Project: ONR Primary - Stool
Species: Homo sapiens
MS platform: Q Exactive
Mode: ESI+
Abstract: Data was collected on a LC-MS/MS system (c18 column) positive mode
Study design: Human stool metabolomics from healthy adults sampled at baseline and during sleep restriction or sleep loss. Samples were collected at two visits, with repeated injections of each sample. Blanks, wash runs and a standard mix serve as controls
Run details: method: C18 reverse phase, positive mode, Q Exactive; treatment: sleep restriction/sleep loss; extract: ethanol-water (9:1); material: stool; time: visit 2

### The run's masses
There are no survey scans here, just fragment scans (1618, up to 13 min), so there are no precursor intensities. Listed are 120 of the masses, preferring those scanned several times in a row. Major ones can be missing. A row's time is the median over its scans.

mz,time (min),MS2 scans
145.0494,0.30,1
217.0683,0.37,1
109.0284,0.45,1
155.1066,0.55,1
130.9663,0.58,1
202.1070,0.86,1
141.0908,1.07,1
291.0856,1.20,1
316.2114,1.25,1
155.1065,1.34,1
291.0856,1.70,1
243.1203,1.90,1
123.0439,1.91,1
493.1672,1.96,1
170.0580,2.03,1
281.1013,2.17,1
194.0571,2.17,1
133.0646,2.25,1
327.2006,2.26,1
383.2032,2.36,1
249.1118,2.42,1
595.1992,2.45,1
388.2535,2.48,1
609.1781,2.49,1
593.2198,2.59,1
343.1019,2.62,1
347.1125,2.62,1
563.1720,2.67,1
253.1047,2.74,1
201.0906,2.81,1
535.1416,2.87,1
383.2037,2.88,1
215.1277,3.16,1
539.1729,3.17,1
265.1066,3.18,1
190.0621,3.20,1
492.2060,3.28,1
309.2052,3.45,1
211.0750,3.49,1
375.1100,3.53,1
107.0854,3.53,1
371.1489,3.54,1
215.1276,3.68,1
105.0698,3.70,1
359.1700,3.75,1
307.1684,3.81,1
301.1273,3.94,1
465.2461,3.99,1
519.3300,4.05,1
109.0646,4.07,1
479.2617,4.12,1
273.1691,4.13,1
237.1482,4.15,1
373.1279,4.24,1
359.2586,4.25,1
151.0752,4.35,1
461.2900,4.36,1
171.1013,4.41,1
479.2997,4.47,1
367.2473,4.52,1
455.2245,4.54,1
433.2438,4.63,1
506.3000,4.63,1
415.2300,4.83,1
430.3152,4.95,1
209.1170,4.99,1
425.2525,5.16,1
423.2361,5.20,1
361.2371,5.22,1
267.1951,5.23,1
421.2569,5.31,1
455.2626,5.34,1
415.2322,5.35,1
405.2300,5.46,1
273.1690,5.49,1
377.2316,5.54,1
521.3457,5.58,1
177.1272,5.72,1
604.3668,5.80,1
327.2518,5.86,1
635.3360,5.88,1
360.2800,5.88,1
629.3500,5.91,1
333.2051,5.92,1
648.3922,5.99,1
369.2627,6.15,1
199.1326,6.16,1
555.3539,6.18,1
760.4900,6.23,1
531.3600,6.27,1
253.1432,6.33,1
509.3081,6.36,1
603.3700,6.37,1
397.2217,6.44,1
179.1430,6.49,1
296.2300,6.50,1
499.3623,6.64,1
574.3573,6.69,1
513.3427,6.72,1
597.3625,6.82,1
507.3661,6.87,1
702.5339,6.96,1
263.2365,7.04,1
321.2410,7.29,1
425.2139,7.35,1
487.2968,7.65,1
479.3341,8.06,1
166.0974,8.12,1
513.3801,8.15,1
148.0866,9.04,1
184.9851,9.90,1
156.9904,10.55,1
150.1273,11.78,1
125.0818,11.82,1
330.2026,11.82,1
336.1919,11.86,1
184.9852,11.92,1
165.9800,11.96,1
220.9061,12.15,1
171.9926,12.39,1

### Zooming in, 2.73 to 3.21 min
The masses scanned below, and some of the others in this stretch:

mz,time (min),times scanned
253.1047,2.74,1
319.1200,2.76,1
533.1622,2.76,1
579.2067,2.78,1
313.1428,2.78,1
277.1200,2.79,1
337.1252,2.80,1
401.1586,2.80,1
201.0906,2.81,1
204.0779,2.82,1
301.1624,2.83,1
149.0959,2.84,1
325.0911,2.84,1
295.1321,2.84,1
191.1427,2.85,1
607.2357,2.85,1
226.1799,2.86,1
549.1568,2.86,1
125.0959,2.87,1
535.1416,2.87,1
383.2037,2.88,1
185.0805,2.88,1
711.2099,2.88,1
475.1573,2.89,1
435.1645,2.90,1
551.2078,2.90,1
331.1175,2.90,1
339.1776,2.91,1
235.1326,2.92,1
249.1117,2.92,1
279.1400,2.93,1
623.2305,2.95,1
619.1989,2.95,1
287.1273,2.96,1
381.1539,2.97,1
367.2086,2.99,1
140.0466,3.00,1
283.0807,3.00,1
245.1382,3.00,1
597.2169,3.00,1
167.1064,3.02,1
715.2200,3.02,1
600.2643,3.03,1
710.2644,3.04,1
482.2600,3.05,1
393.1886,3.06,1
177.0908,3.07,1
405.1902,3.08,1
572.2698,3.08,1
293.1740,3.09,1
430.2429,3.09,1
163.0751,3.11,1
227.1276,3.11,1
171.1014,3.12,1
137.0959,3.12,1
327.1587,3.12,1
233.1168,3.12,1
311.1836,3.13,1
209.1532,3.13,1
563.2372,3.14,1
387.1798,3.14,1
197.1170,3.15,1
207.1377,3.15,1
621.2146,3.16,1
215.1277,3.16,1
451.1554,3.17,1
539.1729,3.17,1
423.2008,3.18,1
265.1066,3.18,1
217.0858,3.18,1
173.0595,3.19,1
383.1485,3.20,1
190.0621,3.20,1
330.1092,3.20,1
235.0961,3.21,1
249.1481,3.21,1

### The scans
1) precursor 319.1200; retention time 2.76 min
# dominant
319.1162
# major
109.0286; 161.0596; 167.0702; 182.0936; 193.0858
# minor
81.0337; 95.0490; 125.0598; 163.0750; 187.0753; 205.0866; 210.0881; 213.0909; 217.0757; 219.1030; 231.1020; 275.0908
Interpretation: Likely calcium adduct ion: CaC14H24O4Na+.

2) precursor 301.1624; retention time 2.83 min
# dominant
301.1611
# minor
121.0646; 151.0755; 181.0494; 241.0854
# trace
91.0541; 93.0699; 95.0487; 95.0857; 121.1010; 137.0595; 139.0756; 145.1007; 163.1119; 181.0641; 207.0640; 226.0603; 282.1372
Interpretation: By mass alone: 163.1119 C11H15O+, 145.1007 C11H13+, 121.0646 C8H9O+, 95.0857 C7H11+, 95.0487 C6H7O+, 93.0699 C7H9+, 91.0541 C7H7+. Often a marker: 91.0541 (benzyl or tropylium); isomers are possible.

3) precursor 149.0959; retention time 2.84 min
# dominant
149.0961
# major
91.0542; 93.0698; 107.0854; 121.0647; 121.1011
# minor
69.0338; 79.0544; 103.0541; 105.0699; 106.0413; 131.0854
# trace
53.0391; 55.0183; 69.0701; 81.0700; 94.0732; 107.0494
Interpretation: Ion formula C10H13O+; adduct and structure open.
Fragment ions: 53.0391 = C4H5+ (loss of C6H8O) | 55.0183 = C3H3O+ (loss of C7H10) | 69.0338 = C4H5O+ (loss of C6H8) | 69.0701 = C5H9+ (loss of C5H4O) | 79.0544 = C6H7+ (loss of C4H6O) | 81.0700 = C6H9+ (loss of C4H4O) | 91.0542 = C7H7+ (loss of C3H6O) | 93.0698 = C7H9+ (loss of C3H4O) | 103.0541 = C8H7+ (loss of C2H6O) | 105.0699 = C8H9+ (loss of C2H4O) | 106.0413 = C7H6O+• | 107.0494 = C7H7O+ (loss of C3H6) | 107.0854 = C8H11+ (loss of C2H2O) | 121.0647 = C8H9O+ (loss of C2H4) | 131.0854 = C10H11+ (loss of H2O) | 149.0961 = C10H13O+ (precursor)

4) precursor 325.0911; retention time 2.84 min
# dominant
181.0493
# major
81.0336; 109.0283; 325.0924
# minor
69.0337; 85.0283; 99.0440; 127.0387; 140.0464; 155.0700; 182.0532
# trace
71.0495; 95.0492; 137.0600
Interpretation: Ion formula C15H17O8+; adduct and structure open.
Ranked candidates for C15H20O10 [M+H-2H2O]+: COc1cc(C(=O)OCC2OC(O)C(O)C(O)C2O)cc(OC)c1O: 28% | something else: 72%
Fragment ions: 69.0337 = C4H5O+ | 71.0495 = C4H7O+ | 81.0336 = C5H5O+ | 85.0283 = C4H5O2+ | 95.0492 = C6H7O+ | 99.0440 = C5H7O2+ | 109.0283 = C6H5O2+ | 127.0387 = C6H7O3+ | 137.0600 = C8H9O2+ | 155.0700 = C8H11O3+ | 181.0493 = C9H9O4+ | 325.0924 = C15H17O8+ (precursor)

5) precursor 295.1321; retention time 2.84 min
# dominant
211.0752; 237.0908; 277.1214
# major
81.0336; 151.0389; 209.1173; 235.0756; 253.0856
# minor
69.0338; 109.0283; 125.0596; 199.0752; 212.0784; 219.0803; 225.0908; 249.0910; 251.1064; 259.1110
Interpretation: Ion formula C19H19O3+; adduct and structure open.
Fragment ions: 69.0338 = C4H5O+ | 81.0336 = C5H5O+ | 109.0283 = C6H5O2+ | 125.0596 = C7H9O2+ | 151.0389 = C8H7O3+ | 199.0752 = C13H11O2+ (loss of C6H8O) | 211.0752 = C14H11O2+ (loss of C5H8O) | 219.0803 = C16H11O+ (loss of C3H8O2) | 225.0908 = C15H13O2+ (loss of C4H6O) | 235.0756 = C16H11O2+ (loss of C3H8O) | 237.0908 = C16H13O2+ (loss of C3H6O) | 249.0910 = C17H13O2+ (loss of C2H6O) | 251.1064 = C17H15O2+ (loss of C2H4O) | 253.0856 = C16H13O3+ (loss of C3H6) | 259.1110 = C19H15O+ (loss of 2 H2O) | 277.1214 = C19H17O2+ (loss of H2O)

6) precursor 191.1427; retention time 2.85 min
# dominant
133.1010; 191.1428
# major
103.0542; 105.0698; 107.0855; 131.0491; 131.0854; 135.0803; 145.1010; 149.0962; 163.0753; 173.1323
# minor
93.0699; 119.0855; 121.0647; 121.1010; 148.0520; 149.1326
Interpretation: Ion formula C13H19O+; adduct and structure open.
Fragment ions: 93.0699 = C7H9+ (loss of C6H10O) | 103.0542 = C8H7+ (loss of C5H12O) | 105.0698 = C8H9+ (loss of C5H10O) | 107.0855 = C8H11+ (loss of C5H8O) | 119.0855 = C9H11+ (loss of C4H8O) | 121.0647 = C8H9O+ (loss of C5H10) | 131.0854 = C10H11+ (loss of C3H8O) | 145.1010 = C11H13+ (loss of C2H6O) | 149.0962 = C10H13O+ (loss of C3H6) | 149.1326 = C11H17+ (loss of C2H2O) | 173.1323 = C13H17+ (loss of H2O) | 191.1428 = C13H19O+ (precursor)

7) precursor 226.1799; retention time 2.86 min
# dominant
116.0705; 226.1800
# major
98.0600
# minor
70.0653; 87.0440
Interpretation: Ion formula C13H24NO2+; adduct and structure open.
Ranked candidates for C13H23NO2 [M+H]+: CC(C)(C)C1=CCN(CCCC(=O)O)CC1 (in silico): 13% | something else: 87%
Fragment ions: 70.0653 = C4H8N+ | 87.0440 = C4H7O2+ | 98.0600 = C5H8NO+ | 116.0705 = C5H10NO2+ | 226.1800 = C13H24NO2+ (precursor)

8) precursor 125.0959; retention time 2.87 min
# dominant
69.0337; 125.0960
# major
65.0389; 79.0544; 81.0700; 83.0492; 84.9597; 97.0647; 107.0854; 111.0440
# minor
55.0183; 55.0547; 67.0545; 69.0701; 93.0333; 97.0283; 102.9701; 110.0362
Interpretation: Ion formula C8H13O+; adduct and structure open. May be an in-source fragment.
Fragment ions: 55.0183 = C3H3O+ (loss of C5H10) | 55.0547 = C4H7+ (loss of C4H6O) | 65.0389 = C5H5+ (loss of C3H8O) | 67.0545 = C5H7+ (loss of C3H6O) | 69.0337 = C4H5O+ (loss of C4H8) | 69.0701 = C5H9+ (loss of C3H4O) | 79.0544 = C6H7+ (loss of C2H6O) | 81.0700 = C6H9+ (loss of C2H4O) | 83.0492 = C5H7O+ (loss of C3H6) | 97.0647 = C6H9O+ (loss of C2H4) | 107.0854 = C8H11+ (loss of H2O)

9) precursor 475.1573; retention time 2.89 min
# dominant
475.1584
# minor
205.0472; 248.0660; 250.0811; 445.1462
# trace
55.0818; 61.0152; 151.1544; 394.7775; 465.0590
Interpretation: Likely formula C22H28O10 ([M+Na]+, ion C22H28NaO10+).
Fragment ions: 205.0472 = C9H10NaO4+ | 248.0660 = C11H13NaO5+• | 250.0811 = C11H15NaO5+• | 445.1462 = C21H26NaO9+ (loss of CH2O) | 475.1584 = C22H28NaO10+ (precursor)

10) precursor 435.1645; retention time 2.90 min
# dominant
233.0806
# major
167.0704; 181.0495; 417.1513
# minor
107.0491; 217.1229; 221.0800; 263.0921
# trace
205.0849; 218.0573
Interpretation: Likely formula C22H26O9 ([M+H]+, ion C22H27O9+).
Ranked candidates for C22H26O9 [M+H]+: Ciwujiatone, COc1cc(C(=O)C2COC(c3cc(OC)c(O)c(OC)c3)C2CO)cc(OC)c1O: 45% | COc1cc(C2OCC3C2COC3(O)c2cc(OC)c(O)c(OC)c2)cc(OC)c1O (in silico): 3% | something else: 52%
Fragment ions: 107.0491 = C7H7O+ | 167.0704 = C9H11O3+ | 181.0495 = C9H9O4+ | 205.0849 = C12H13O3+ | 217.1229 = C14H17O2+ | 221.0800 = C12H13O4+ | 233.0806 = C13H13O4+ | 263.0921 = C14H15O5+

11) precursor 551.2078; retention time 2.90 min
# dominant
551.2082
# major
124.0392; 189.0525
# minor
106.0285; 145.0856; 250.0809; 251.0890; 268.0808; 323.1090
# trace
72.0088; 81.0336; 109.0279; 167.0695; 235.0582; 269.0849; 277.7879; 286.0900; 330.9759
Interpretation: Likely formula C25H36O12 ([M+Na]+, ion C25H36NaO12+).
Ranked candidates for C25H36O12 [M+Na]+: COc1cc(C(O)C(CO)Oc2c(OC)cc(CC(O)CO)cc2OC)cc(OC)c1OC(CO)CO (in silico): 13% | something else: 87%
Fragment ions: 81.0336 = C5H5O+ | 109.0279 = C6H5O2+ | 145.0856 = C7H13O3+ | 167.0695 = C9H11O3+ | 189.0525 = C9H10NaO3+ | 235.0582 = C10H12NaO5+ | 250.0809 = C11H15NaO5+• | 251.0890 = C11H16NaO5+ | 323.1090 = C14H20NaO7+ | 551.2082 = C25H36NaO12+ (precursor)

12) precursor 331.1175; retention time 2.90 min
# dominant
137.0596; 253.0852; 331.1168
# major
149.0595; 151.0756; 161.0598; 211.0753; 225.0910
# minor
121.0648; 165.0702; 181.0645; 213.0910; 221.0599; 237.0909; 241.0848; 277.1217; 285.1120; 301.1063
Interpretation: Likely formula C18H18O6 ([M+H]+, ion C18H19O6+).
Ranked candidates for C18H18O6 [M+H]+: Ficusal, COc1cc(C2Oc3c(OC)cc(C=O)cc3C2CO)ccc1O: 34% | COc1cc(O)cc(C2Oc3c(OC)cc(C=O)cc3C2CO)c1: 10% | something else: 56%
Fragment ions: 121.0648 = C8H9O+ | 137.0596 = C8H9O2+ | 149.0595 = C9H9O2+ | 151.0756 = C9H11O2+ | 161.0598 = C10H9O2+ | 165.0702 = C13H9+ | 181.0645 = C13H9O+ | 211.0753 = C14H11O2+ | 213.0910 = C14H13O2+ | 221.0599 = C15H9O2+ | 225.0910 = C15H13O2+ | 237.0909 = C16H13O2+ (loss of C2H6O4) | 241.0848 = C15H13O3+ (loss of C3H6O3) | 253.0852 = C16H13O3+ (loss of C2H6O3) | 285.1120 = C17H17O4+ (loss of CH2O2) | 301.1063 = C17H17O5+ (loss of CH2O) | 331.1168 = C18H19O6+ (precursor)

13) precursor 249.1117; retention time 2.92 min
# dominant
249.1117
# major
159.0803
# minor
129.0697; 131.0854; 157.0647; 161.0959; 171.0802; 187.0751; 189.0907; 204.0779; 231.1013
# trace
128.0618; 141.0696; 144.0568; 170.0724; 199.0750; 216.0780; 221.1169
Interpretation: Ion formula C14H17O4+; adduct and structure open.
Fragment ions: 128.0618 = C10H8+• | 129.0697 = C10H9+ | 131.0854 = C10H11+ | 141.0696 = C11H9+ | 144.0568 = C10H8O+• | 157.0647 = C11H9O+ (loss of C3H8O3) | 159.0803 = C11H11O+ (loss of C3H6O3) | 161.0959 = C11H13O+ (loss of C3H4O3) | 170.0724 = C12H10O+• | 171.0802 = C12H11O+ (loss of C2H6O3) | 187.0751 = C12H11O2+ (loss of C2H6O2) | 189.0907 = C12H13O2+ (loss of C2H4O2) | 199.0750 = C13H11O2+ | 204.0779 = C12H12O3+• | 216.0780 = C13H12O3+• | 221.1169 = C13H17O3+ (loss of CO) | 231.1013 = C14H15O3+ (loss of H2O) | 249.1117 = C14H17O4+ (precursor)

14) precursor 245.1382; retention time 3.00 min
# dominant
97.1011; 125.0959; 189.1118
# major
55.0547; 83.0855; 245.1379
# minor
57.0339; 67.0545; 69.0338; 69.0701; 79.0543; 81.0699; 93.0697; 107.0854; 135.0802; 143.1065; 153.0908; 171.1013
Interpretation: Ion formula C12H21O5+; adduct and structure open. May be an in-source fragment.
Fragment ions: 55.0547 = C4H7+ | 57.0339 = C3H5O+ | 67.0545 = C5H7+ | 69.0338 = C4H5O+ | 69.0701 = C5H9+ | 79.0543 = C6H7+ | 81.0699 = C6H9+ | 83.0855 = C6H11+ | 93.0697 = C7H9+ | 97.1011 = C7H13+ | 107.0854 = C8H11+ | 143.1065 = C8H15O2+ | 153.0908 = C9H13O2+ (loss of C3H8O3) | 171.1013 = C9H15O3+ (loss of C3H6O2) | 189.1118 = C9H17O4+ (loss of C3H4O) | 245.1379 = C12H21O5+ (precursor)

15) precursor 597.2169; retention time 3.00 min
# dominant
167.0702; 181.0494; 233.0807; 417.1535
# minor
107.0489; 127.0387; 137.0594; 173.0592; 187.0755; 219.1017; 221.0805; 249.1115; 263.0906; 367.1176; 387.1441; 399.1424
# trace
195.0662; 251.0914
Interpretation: [M+H]+ of C28H36O14; a weak lead is COc1cc(C(=O)C2COC(c3cc(OC)c(OC4OC(CO)C(O)C(O)C4O)c(OC)c3)C2CO)cc(OC)c1O or something close to it. Class: Lignan glycosides.
Fragment ions: 107.0489 = C7H7O+ | 127.0387 = C6H7O3+ | 137.0594 = C8H9O2+ | 167.0702 = C9H11O3+ | 173.0592 = C11H9O2+ | 181.0494 = C9H9O4+ | 187.0755 = C12H11O2+ | 219.1017 = C13H15O3+ | 221.0805 = C12H13O4+ | 233.0807 = C13H13O4+ | 249.1115 = C14H17O4+ | 251.0914 = C13H15O5+ | 263.0906 = C14H15O5+ | 387.1441 = C21H23O7+ | 399.1424 = C22H23O7+ | 417.1535 = C22H25O8+

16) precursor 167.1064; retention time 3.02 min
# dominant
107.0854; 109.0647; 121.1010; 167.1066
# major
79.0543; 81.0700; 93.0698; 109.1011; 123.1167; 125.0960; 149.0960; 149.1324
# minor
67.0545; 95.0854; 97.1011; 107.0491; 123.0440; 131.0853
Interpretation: Ion formula C10H15O2+; adduct and structure open.
Fragment ions: 67.0545 = C5H7+ | 79.0543 = C6H7+ (loss of C4H8O2) | 81.0700 = C6H9+ (loss of C4H6O2) | 93.0698 = C7H9+ (loss of C3H6O2) | 95.0854 = C7H11+ (loss of C3H4O2) | 97.1011 = C7H13+ (loss of C3H2O2) | 107.0491 = C7H7O+ (loss of C3H8O) | 107.0854 = C8H11+ (loss of C2H4O2) | 109.0647 = C7H9O+ (loss of C3H6O) | 109.1011 = C8H13+ (loss of C2H2O2) | 123.0440 = C7H7O2+ (loss of C3H8) | 123.1167 = C9H15+ (loss of CO2) | 131.0853 = C10H11+ (loss of 2 H2O) | 149.0960 = C10H13O+ (loss of H2O) | 167.1066 = C10H15O2+ (precursor)

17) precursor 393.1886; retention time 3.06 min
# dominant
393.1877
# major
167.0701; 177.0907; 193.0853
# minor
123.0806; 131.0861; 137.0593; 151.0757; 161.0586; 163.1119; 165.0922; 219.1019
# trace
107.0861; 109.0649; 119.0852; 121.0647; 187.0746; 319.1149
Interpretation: By mass alone: 163.1119 C11H15O+, 151.0757 C9H11O2+, 121.0647 C8H9O+, 119.0852 C9H11+, 109.0649 C7H9O+.

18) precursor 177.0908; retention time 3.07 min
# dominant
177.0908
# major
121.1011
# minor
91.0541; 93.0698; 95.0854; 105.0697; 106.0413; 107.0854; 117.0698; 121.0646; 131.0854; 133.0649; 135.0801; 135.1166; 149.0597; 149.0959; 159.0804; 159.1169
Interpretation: Ion formula C11H13O2+; adduct and structure open.
Fragment ions: 91.0541 = C7H7+ (loss of C4H6O2) | 93.0698 = C7H9+ (loss of C4H4O2) | 95.0854 = C7H11+ (loss of C4H2O2) | 105.0697 = C8H9+ (loss of C3H4O2) | 106.0413 = C7H6O+• | 107.0854 = C8H11+ (loss of C3H2O2) | 117.0698 = C9H9+ (loss of C2H4O2) | 121.0646 = C8H9O+ (loss of C3H4O) | 131.0854 = C10H11+ (loss of CH2O2) | 133.0649 = C9H9O+ (loss of C2H4O) | 149.0597 = C9H9O2+ (loss of C2H4) | 149.0959 = C10H13O+ (loss of CO) | 159.0804 = C11H11O+ (loss of H2O) | 177.0908 = C11H13O2+ (precursor)

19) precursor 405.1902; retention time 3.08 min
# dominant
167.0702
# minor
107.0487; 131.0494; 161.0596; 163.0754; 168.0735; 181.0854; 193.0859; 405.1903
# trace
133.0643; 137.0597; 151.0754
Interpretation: Ion formula C22H29O7+; adduct and structure open.
Fragment ions: 107.0487 = C7H7O+ | 131.0494 = C9H7O+ | 133.0643 = C9H9O+ | 137.0597 = C8H9O2+ | 151.0754 = C9H11O2+ | 161.0596 = C10H9O2+ | 163.0754 = C10H11O2+ | 167.0702 = C9H11O3+ | 181.0854 = C10H13O3+ | 193.0859 = C11H13O3+ | 405.1903 = C22H29O7+ (precursor)

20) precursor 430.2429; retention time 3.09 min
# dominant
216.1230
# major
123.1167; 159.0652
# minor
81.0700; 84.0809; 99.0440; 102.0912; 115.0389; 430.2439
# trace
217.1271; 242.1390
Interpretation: Ion formula C21H36NO8+; adduct and structure open.
Fragment ions: 81.0700 = C6H9+ | 84.0809 = C5H10N+ | 99.0440 = C5H7O2+ | 102.0912 = C5H12NO+ | 115.0389 = C5H7O3+ | 123.1167 = C9H15+ | 159.0652 = C7H11O4+ | 216.1230 = C10H18NO4+ | 242.1390 = C12H20NO4+ | 430.2439 = C21H36NO8+ (precursor)

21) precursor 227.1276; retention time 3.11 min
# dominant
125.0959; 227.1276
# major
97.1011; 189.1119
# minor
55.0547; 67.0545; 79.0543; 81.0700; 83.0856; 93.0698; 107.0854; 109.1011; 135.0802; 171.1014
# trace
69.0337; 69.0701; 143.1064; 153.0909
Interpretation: Ion formula C12H19O4+; adduct and structure open. May be an in-source fragment.
Fragment ions: 55.0547 = C4H7+ | 67.0545 = C5H7+ | 69.0337 = C4H5O+ | 69.0701 = C5H9+ | 79.0543 = C6H7+ | 81.0700 = C6H9+ | 83.0856 = C6H11+ | 93.0698 = C7H9+ | 97.1011 = C7H13+ | 107.0854 = C8H11+ | 109.1011 = C8H13+ | 143.1064 = C8H15O2+ (loss of C4H4O2) | 153.0909 = C9H13O2+ (loss of C3H6O2) | 171.1014 = C9H15O3+ (loss of C3H4O) | 189.1119 = C9H17O4+ (loss of C3H2) | 227.1276 = C12H19O4+ (precursor)

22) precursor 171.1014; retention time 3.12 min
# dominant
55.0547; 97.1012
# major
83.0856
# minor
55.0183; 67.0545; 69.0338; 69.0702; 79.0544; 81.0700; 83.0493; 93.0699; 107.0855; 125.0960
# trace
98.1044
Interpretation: Ion formula C9H15O3+; adduct and structure open.
Fragment ions: 55.0183 = C3H3O+ | 55.0547 = C4H7+ | 67.0545 = C5H7+ | 69.0338 = C4H5O+ | 69.0702 = C5H9+ | 79.0544 = C6H7+ (loss of C3H8O3) | 81.0700 = C6H9+ (loss of C3H6O3) | 83.0493 = C5H7O+ (loss of C4H8O2) | 83.0856 = C6H11+ (loss of C3H4O3) | 93.0699 = C7H9+ (loss of C2H6O3) | 97.1012 = C7H13+ (loss of C2H2O3) | 107.0855 = C8H11+ (loss of CH2O2 + H2O)

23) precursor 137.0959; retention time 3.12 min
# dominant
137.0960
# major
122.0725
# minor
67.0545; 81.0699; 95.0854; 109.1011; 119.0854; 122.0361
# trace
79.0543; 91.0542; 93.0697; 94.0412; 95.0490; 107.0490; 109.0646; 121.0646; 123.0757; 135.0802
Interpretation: Ion formula C9H13O+; adduct and structure open.
Fragment ions: 67.0545 = C5H7+ (loss of C4H6O) | 79.0543 = C6H7+ (loss of C3H6O) | 81.0699 = C6H9+ (loss of C3H4O) | 91.0542 = C7H7+ (loss of C2H6O) | 93.0697 = C7H9+ (loss of C2H4O) | 95.0490 = C6H7O+ (loss of C3H6) | 95.0854 = C7H11+ (loss of C2H2O) | 107.0490 = C7H7O+ (loss of C2H6) | 109.0646 = C7H9O+ (loss of C2H4) | 109.1011 = C8H13+ (loss of CO) | 119.0854 = C9H11+ (loss of H2O) | 121.0646 = C8H9O+ (loss of CH4) | 122.0725 = C8H10O+• | 137.0960 = C9H13O+ (precursor)

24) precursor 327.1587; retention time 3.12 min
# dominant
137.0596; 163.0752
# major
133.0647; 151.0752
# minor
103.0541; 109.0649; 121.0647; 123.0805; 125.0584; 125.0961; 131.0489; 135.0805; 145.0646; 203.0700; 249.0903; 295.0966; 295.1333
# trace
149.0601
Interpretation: Ion formula C20H23O4+; adduct and structure open.
Fragment ions: 103.0541 = C8H7+ | 109.0649 = C7H9O+ | 121.0647 = C8H9O+ | 131.0489 = C9H7O+ | 133.0647 = C9H9O+ | 137.0596 = C8H9O2+ | 145.0646 = C10H9O+ | 149.0601 = C9H9O2+ | 151.0752 = C9H11O2+ | 163.0752 = C10H11O2+ | 203.0700 = C12H11O3+ | 249.0903 = C17H13O2+ | 295.1333 = C19H19O3+ (loss of CH4O)

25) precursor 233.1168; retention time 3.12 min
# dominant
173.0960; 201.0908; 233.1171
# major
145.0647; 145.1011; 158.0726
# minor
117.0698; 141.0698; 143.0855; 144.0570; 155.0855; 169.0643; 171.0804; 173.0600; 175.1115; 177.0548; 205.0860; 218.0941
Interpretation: Ion formula C14H17O3+; adduct and structure open. May be an in-source fragment.
Fragment ions: 117.0698 = C9H9+ | 141.0698 = C11H9+ (loss of C3H8O3) | 143.0855 = C11H11+ (loss of C3H6O3) | 144.0570 = C10H8O+• | 145.0647 = C10H9O+ (loss of C4H8O2) | 145.1011 = C11H13+ (loss of C3H4O3) | 155.0855 = C12H11+ (loss of C2H6O3) | 158.0726 = C11H10O+• | 169.0643 = C12H9O+ | 171.0804 = C12H11O+ (loss of C2H6O2) | 173.0600 = C11H9O2+ (loss of C3H8O) | 173.0960 = C12H13O+ (loss of C2H4O2) | 175.1115 = C12H15O+ (loss of C2H2O2) | 177.0548 = C10H9O3+ (loss of C4H8) | 201.0908 = C13H13O2+ (loss of CH4O) | 205.0860 = C12H13O3+ (loss of C2H4) | 233.1171 = C14H17O3+ (precursor)

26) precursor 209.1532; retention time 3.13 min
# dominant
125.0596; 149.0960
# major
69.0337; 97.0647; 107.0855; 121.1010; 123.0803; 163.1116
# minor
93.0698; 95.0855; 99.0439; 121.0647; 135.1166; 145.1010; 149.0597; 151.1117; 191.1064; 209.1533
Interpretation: Ion formula C13H21O2+; adduct and structure open.
Fragment ions: 69.0337 = C4H5O+ | 93.0698 = C7H9+ | 95.0855 = C7H11+ | 97.0647 = C6H9O+ | 99.0439 = C5H7O2+ | 107.0855 = C8H11+ | 121.0647 = C8H9O+ (loss of C5H12O) | 125.0596 = C7H9O2+ (loss of C6H12) | 135.1166 = C10H15+ (loss of C3H6O2) | 145.1010 = C11H13+ | 149.0960 = C10H13O+ (loss of C3H8O) | 151.1117 = C10H15O+ (loss of C3H6O) | 163.1116 = C11H15O+ (loss of C2H6O) | 209.1533 = C13H21O2+ (precursor)

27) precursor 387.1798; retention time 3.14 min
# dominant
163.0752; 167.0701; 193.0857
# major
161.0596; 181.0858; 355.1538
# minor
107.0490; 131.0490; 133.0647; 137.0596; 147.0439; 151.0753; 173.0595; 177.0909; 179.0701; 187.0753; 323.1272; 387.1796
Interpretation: Ion formula C22H27O6+; adduct and structure open.
Fragment ions: 107.0490 = C7H7O+ | 131.0490 = C9H7O+ | 133.0647 = C9H9O+ | 137.0596 = C8H9O2+ | 147.0439 = C9H7O2+ | 151.0753 = C9H11O2+ | 161.0596 = C10H9O2+ | 163.0752 = C10H11O2+ | 167.0701 = C9H11O3+ | 173.0595 = C11H9O2+ | 177.0909 = C11H13O2+ | 179.0701 = C10H11O3+ | 181.0858 = C10H13O3+ | 187.0753 = C12H11O2+ | 193.0857 = C11H13O3+ | 323.1272 = C20H19O4+ | 355.1538 = C21H23O5+ (loss of CH4O) | 387.1796 = C22H27O6+ (precursor)

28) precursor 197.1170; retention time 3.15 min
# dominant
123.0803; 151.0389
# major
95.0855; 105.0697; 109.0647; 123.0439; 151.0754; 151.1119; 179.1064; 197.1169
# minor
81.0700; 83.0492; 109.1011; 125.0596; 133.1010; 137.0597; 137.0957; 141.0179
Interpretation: Ion formula C11H17O3+; adduct and structure open.
Fragment ions: 81.0700 = C6H9+ | 83.0492 = C5H7O+ | 95.0855 = C7H11+ | 105.0697 = C8H9+ (loss of C3H8O3) | 109.0647 = C7H9O+ (loss of C4H8O2) | 109.1011 = C8H13+ (loss of C3H4O3) | 123.0439 = C7H7O2+ (loss of C4H10O) | 125.0596 = C7H9O2+ (loss of C4H8O) | 137.0597 = C8H9O2+ (loss of C3H8O) | 137.0957 = C9H13O+ (loss of C2H4O2) | 151.0754 = C9H11O2+ (loss of C2H6O) | 151.1119 = C10H15O+ (loss of CH2O2) | 179.1064 = C11H15O2+ (loss of H2O) | 197.1169 = C11H17O3+ (precursor)

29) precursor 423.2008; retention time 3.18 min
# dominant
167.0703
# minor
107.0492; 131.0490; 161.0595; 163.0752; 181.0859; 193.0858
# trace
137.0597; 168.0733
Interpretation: [M+H]+ of C22H30O8; best candidate, uncertain: 5,5'-Dimethoxysecoisolariciresinol, COc1cc(CC(CO)C(CO)Cc2cc(OC)c(O)c(OC)c2)cc(OC)c1O.
Ranked candidates for C22H30O8 [M+H]+: 5,5'-Dimethoxysecoisolariciresinol, COc1cc(CC(CO)C(CO)Cc2cc(OC)c(O)c(OC)c2)cc(OC)c1O: 56% | COc1cc(CC(O)C(O)CC(O)CCc2cc(OC)c(O)c(OC)c2)ccc1O: 4% | something else: 40%
Fragment ions: 107.0492 = C7H7O+ | 131.0490 = C9H7O+ | 137.0597 = C8H9O2+ | 161.0595 = C10H9O2+ | 163.0752 = C10H11O2+ | 167.0703 = C9H11O3+ | 181.0859 = C10H13O3+ | 193.0858 = C11H13O3+

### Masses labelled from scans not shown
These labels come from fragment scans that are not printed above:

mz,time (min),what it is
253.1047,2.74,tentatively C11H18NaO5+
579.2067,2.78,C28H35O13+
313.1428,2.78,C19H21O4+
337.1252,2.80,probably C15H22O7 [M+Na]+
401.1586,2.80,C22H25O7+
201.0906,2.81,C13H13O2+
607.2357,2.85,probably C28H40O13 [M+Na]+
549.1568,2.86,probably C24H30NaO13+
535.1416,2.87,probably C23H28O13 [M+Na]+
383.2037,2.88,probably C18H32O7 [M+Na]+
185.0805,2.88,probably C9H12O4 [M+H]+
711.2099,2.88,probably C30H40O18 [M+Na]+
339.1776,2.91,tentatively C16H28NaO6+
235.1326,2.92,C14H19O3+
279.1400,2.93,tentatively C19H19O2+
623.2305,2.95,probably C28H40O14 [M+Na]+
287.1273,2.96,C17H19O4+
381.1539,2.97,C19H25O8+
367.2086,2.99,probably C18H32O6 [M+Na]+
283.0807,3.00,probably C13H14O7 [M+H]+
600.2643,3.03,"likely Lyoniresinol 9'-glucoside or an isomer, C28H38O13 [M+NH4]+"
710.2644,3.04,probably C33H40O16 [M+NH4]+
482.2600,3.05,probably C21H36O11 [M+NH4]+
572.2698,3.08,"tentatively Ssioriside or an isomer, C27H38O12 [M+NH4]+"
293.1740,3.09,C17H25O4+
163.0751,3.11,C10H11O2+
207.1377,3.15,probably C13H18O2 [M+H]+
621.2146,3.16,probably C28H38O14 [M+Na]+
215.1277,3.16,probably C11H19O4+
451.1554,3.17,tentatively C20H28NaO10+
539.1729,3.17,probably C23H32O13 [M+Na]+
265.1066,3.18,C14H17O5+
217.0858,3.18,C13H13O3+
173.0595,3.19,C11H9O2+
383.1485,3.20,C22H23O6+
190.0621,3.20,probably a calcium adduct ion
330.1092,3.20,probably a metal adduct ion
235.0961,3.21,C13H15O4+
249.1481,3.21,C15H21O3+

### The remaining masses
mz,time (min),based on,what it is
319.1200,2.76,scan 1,probably a calcium adduct ion
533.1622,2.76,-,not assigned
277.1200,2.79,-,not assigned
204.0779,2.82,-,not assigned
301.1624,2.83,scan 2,not assigned
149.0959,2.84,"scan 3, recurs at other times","C10H13O+ (perhaps background, or a peak's tail)"
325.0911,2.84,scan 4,C15H17O8+
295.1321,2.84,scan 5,C19H19O3+
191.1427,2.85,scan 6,C13H19O+
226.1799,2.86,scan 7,C13H24NO2+
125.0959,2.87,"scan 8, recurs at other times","C8H13O+ (perhaps background, or a peak's tail)"
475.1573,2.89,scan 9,probably C22H28O10 [M+Na]+
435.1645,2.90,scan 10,probably C22H26O9 [M+H]+
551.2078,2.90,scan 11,probably C25H36O12 [M+Na]+
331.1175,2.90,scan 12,probably C18H18O6 [M+H]+
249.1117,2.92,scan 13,C14H17O4+
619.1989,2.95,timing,probably [M+Na]+ of the molecule that gives 597.2169 (C28H36O14)
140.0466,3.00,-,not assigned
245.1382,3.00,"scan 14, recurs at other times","C12H21O5+ (perhaps background, or a peak's tail)"
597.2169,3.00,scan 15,"tentatively COc1cc(C(=O)C2COC(c3cc(OC)c(OC4OC(CO)C(O)C(O)C4O)c(OC)c3)C2CO)cc(OC)c1O or an isomer, C28H36O14 [M+H]+"
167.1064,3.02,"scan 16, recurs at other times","C10H15O2+ (perhaps background, or a peak's tail)"
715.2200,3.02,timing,probably [M+Na]+ of the molecule that gives 710.2644 (C33H40O16)
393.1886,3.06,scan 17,not assigned
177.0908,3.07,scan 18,C11H13O2+
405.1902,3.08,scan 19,C22H29O7+
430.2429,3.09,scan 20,C21H36NO8+
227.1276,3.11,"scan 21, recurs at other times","C12H19O4+ (perhaps background, or a peak's tail)"
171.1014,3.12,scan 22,C9H15O3+
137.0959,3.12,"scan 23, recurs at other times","C9H13O+ (perhaps background, or a peak's tail)"
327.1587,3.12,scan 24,C20H23O4+
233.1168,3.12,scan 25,C14H17O3+
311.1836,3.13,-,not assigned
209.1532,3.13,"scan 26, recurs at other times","C13H21O2+ (perhaps background, or a peak's tail)"
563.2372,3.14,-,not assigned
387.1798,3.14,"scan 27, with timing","probably [M+H-2H2O]+ of the molecule that gives 423.2008 (tentatively 5,5'-Dimethoxysecoisolariciresinol)"
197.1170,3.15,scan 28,C11H17O3+
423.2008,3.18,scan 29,"tentatively 5,5'-Dimethoxysecoisolariciresinol, C22H30O8 [M+H]+"

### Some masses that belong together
- At 3.00 min, 2 masses probably come from one molecule, tentatively COc1cc(C(=O)C2COC(c3cc(OC)c(OC4OC(CO)C(O)C(O)C4O)c(OC)c3)C2CO)cc(OC)c1O or an isomer (C28H36O14): 597.2169 [M+H]+ and 619.1989 [M+Na]+.
- At 3.04 min, 2 masses probably come from one molecule, C33H40O16: 710.2644 [M+NH4]+ and 715.2200 [M+Na]+.
- At 3.18 min, 2 masses probably come from one molecule, tentatively 5,5'-Dimethoxysecoisolariciresinol (C22H30O8): 423.2008 [M+H]+ and 387.1798 [M+H-2H2O]+.